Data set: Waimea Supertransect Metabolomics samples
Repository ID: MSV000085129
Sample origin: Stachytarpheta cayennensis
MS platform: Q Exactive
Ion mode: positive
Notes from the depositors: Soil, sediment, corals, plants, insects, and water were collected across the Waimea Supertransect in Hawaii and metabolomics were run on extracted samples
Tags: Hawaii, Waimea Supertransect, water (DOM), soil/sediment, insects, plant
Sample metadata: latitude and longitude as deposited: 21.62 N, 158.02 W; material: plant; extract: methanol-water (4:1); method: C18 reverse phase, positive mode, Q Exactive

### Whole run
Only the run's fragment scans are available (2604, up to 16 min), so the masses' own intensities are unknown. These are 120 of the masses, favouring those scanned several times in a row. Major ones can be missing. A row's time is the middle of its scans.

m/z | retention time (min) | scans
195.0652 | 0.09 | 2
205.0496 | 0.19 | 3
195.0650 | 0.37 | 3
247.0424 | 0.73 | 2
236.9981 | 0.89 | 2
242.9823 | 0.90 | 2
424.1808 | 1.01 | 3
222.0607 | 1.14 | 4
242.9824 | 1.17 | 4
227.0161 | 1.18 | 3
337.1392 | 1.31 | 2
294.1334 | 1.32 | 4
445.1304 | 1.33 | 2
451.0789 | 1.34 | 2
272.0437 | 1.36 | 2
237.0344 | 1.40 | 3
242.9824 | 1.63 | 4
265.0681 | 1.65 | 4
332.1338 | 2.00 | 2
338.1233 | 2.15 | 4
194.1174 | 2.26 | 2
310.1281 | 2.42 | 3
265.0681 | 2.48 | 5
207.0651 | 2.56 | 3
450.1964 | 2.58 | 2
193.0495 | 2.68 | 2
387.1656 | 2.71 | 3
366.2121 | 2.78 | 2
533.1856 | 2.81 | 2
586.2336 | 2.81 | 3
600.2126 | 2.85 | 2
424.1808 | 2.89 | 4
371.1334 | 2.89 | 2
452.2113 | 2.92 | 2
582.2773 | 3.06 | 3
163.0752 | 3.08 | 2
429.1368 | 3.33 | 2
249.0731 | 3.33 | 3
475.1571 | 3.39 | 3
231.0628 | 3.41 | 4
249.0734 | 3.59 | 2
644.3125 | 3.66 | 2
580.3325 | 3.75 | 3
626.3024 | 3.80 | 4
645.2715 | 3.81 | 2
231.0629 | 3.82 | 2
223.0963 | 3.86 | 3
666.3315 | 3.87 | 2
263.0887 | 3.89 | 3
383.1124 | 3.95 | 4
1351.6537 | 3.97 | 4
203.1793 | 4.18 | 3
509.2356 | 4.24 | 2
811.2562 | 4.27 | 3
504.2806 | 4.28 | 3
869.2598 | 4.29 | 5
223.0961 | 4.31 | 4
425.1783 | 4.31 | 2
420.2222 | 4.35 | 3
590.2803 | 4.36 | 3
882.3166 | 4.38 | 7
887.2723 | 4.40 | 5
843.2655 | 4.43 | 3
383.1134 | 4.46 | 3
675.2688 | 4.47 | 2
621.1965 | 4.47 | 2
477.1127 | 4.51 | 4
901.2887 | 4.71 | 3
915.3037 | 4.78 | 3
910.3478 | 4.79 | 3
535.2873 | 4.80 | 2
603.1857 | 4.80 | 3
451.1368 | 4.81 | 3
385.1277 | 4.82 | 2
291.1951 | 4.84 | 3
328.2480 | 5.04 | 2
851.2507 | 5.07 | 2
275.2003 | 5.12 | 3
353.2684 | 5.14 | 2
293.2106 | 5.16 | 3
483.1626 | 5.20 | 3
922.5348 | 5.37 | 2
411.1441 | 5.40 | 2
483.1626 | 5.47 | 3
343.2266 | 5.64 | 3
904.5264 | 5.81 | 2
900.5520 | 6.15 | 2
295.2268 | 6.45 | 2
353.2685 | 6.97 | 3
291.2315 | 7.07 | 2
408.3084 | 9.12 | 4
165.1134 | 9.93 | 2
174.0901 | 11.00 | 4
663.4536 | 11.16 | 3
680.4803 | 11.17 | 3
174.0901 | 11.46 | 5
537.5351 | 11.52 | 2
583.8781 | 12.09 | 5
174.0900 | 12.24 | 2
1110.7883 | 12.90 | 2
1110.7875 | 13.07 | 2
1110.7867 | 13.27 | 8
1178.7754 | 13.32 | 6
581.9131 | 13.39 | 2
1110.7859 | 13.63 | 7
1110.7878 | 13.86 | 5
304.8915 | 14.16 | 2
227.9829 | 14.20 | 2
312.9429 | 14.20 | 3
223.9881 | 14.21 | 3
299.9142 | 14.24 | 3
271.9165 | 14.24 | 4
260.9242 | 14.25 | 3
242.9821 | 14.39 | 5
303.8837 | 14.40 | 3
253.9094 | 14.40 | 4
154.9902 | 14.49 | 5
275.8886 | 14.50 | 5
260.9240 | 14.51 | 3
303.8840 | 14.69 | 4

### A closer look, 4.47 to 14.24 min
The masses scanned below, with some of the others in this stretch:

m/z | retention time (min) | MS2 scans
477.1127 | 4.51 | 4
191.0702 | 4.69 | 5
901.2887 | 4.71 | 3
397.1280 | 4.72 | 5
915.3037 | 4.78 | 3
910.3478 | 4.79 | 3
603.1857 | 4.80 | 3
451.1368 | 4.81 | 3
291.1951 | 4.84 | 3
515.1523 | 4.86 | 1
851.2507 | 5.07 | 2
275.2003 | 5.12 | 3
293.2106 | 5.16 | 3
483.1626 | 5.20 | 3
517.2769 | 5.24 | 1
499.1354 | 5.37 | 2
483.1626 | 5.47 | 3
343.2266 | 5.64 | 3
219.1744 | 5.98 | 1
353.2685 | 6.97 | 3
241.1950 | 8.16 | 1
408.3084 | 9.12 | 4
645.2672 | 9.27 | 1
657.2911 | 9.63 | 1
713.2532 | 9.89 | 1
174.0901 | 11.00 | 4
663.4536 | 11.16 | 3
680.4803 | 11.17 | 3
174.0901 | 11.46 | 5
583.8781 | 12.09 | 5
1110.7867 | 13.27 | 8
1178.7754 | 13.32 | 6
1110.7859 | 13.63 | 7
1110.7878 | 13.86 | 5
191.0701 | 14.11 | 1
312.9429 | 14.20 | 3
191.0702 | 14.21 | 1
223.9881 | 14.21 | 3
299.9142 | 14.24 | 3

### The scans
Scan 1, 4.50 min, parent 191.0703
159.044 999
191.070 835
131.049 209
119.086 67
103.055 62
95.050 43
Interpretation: Composition C11H11O3+; not identified further.
Annotated peaks:
  95.050 C6H7O+ (loss of C5H4O2)
  103.055 C8H7+ (loss of C3H4O3)
  119.086 C9H11+ (loss of C2O3)
  131.049 C9H7O+ (loss of C2H4O2)
  159.044 C10H7O2+ (loss of CH4O)
  191.070 C11H11O3+ precursor

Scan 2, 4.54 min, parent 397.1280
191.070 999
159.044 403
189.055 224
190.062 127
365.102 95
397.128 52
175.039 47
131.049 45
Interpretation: Composition C22H21O7+; not identified further.
Annotated peaks:
  131.049 C9H7O+
  159.044 C10H7O2+
  175.039 C10H7O3+
  189.055 C11H9O3+
  190.062 C11H10O3+•
  191.070 C11H11O3+
  365.102 C21H17O6+ (loss of CH4O)
  397.128 C22H21O7+ precursor

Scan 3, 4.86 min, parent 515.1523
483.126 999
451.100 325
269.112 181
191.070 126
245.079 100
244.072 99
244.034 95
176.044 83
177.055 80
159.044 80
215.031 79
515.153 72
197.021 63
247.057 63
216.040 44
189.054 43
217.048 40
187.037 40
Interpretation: Formula C18H26F3N4O8P ([M+H]+), rings plus double bonds: 7. No structure assigned.
Annotated peaks:
  451.100 C16H19F3N4O6P+
  483.126 C17H23F3N4O7P+ (loss of CH4O)
  515.153 C18H27F3N4O8P+ precursor

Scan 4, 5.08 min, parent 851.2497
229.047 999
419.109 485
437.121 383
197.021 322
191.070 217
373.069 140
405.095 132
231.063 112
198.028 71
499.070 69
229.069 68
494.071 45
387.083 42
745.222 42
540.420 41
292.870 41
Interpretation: Composition C44H44NaO16+; not identified further.
Annotated peaks:
  191.070 C11H11O3+
  197.021 C10H6NaO3+
  229.047 C11H10NaO4+
  229.069 C8H14NaO6+
  231.063 C11H12NaO4+
  373.069 C20H14NaO6+
  405.095 C21H18NaO7+
  419.109 C22H20NaO7+
  437.121 C22H22NaO8+
  499.070 C18H20NaO15+

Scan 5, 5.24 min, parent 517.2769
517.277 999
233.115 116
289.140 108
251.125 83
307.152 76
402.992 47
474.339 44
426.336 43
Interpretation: Ion C27H42NaO8+, likely [M+Na]+ of C27H42O8; structure open.
Annotated peaks:
  233.115 C12H18NaO3+
  251.125 C12H20NaO4+
  307.152 C15H24NaO5+
  517.277 C27H42NaO8+ precursor

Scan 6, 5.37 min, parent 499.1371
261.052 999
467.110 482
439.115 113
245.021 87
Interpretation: Formula candidates: C27H24NaO8+ 0.20.

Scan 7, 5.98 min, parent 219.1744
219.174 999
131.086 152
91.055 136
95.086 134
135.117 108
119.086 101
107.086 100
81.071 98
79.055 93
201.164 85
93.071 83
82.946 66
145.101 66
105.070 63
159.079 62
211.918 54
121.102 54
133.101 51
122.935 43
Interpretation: Composition C15H23O+; not identified further.
Annotated peaks:
  79.055 C6H7+
  81.071 C6H9+
  91.055 C7H7+
  93.071 C7H9+
  95.086 C7H11+
  105.070 C8H9+
  107.086 C8H11+
  119.086 C9H11+
  121.102 C9H13+ (loss of C6H10O)
  131.086 C10H11+ (loss of C5H12O)
  133.101 C10H13+ (loss of C5H10O)
  135.117 C10H15+ (loss of C5H8O)
  145.101 C11H13+ (loss of C4H10O)
  201.164 C15H21+ (loss of H2O)
  219.174 C15H23O+ precursor

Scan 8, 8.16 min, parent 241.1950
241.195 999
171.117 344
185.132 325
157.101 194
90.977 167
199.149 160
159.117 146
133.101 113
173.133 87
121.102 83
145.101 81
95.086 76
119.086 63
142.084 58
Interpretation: Composition C18H25+; not identified further.
Annotated peaks:
  95.086 C7H11+
  119.086 C9H11+
  121.102 C9H13+
  133.101 C10H13+
  145.101 C11H13+ (loss of C7H12)
  157.101 C12H13+ (loss of C6H12)
  159.117 C12H15+ (loss of C6H10)
  171.117 C13H15+ (loss of C5H10)
  173.133 C13H17+ (loss of C5H8)
  185.132 C14H17+ (loss of C4H8)
  199.149 C15H19+ (loss of C3H6)
  241.195 C18H25+ precursor

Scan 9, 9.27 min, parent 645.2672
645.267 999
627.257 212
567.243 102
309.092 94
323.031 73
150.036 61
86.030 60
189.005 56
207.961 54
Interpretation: Composition C36H38N4NaO6+; not identified further. This ion alone may not settle the call.

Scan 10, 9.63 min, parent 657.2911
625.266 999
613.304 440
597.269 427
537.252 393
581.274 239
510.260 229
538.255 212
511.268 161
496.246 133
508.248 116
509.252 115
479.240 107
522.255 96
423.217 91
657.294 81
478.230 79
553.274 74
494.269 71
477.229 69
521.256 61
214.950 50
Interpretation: Ion C36H41N4O8+, likely [M+H]+ of C36H40N4O8; structure open.
Annotated peaks:
  423.217 C26H31O5+
  477.229 C30H29N4O2+
  479.240 C24H35N2O8+
  494.269 C33H36NO3+
  496.246 C27H34N3O6+
  508.248 C33H34NO4+
  509.252 C28H35N3O6+•
  510.260 C28H36N3O6+
  521.256 C32H33N4O3+
  538.255 C29H36N3O7+
  613.304 C35H41N4O6+ (loss of CO2)
  625.266 C35H37N4O7+ (loss of CH4O)
  657.294 C36H41N4O8+ precursor

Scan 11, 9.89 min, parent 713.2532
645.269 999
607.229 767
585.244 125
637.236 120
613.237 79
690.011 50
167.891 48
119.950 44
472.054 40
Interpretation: Formula candidates: C34H46N2NaO9S2+ 0.13.

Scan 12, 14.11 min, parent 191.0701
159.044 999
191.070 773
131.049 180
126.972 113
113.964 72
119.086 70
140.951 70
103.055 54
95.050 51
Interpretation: Composition C11H11O3+; not identified further.
Annotated peaks:
  95.050 C6H7O+ (loss of C5H4O2)
  103.055 C8H7+ (loss of C3H4O3)
  119.086 C9H11+ (loss of C2O3)
  131.049 C9H7O+ (loss of C2H4O2)
  159.044 C10H7O2+ (loss of CH4O)
  191.070 C11H11O3+ precursor

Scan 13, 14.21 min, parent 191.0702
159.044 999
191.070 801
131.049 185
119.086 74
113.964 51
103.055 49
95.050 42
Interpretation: Composition C11H11O3+; not identified further.
Annotated peaks:
  95.050 C6H7O+ (loss of C5H4O2)
  103.055 C8H7+ (loss of C3H4O3)
  119.086 C9H11+ (loss of C2O3)
  131.049 C9H7O+ (loss of C2H4O2)
  159.044 C10H7O2+ (loss of CH4O)
  191.070 C11H11O3+ precursor

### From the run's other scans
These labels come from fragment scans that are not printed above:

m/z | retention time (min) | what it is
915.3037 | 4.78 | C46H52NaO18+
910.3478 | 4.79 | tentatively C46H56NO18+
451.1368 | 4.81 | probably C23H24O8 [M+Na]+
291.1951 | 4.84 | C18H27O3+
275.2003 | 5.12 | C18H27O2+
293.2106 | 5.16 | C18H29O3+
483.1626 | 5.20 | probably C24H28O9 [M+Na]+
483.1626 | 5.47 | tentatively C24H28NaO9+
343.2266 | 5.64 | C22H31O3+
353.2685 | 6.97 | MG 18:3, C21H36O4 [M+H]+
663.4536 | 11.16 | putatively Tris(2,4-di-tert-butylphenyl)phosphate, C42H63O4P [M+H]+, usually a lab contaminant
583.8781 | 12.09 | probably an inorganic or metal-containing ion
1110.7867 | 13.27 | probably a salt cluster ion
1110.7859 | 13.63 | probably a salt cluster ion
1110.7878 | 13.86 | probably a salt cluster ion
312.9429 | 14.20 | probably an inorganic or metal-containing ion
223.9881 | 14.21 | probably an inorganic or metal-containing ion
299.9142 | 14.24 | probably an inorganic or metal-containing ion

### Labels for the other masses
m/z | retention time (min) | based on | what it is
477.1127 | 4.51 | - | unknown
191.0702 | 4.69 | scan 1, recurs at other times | C11H11O3+ (perhaps background, or a peak's tail)
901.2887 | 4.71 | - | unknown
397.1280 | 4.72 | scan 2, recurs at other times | C22H21O7+ (perhaps background, or a peak's tail)
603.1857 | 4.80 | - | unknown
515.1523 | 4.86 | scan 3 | probably C18H26F3N4O8P [M+H]+
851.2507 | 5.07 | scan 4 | C44H44NaO16+
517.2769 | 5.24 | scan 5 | probably C27H42O8 [M+Na]+
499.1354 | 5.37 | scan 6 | unknown
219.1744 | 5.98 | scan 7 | C15H23O+
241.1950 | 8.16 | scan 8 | C18H25+
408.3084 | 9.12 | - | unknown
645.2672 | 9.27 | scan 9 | probably C36H38N4NaO6+
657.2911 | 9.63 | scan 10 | probably C36H40N4O8 [M+H]+
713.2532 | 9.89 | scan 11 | unknown
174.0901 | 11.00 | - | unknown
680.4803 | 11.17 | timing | probably [M+NH4]+ of the molecule that gives 663.4536 (putatively Tris(2,4-di-tert-butylphenyl)phosphate), usually a lab contaminant
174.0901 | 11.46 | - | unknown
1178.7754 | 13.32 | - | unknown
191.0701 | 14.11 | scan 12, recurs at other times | C11H11O3+ (perhaps background, or a peak's tail)
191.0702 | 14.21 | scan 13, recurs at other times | C11H11O3+ (perhaps background, or a peak's tail)

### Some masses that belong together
- At 11.16 min, 2 masses probably come from one molecule, putatively Tris(2,4-di-tert-butylphenyl)phosphate (C42H63O4P), usually a lab contaminant: 663.4536 [M+H]+ and 680.4803 [M+NH4]+.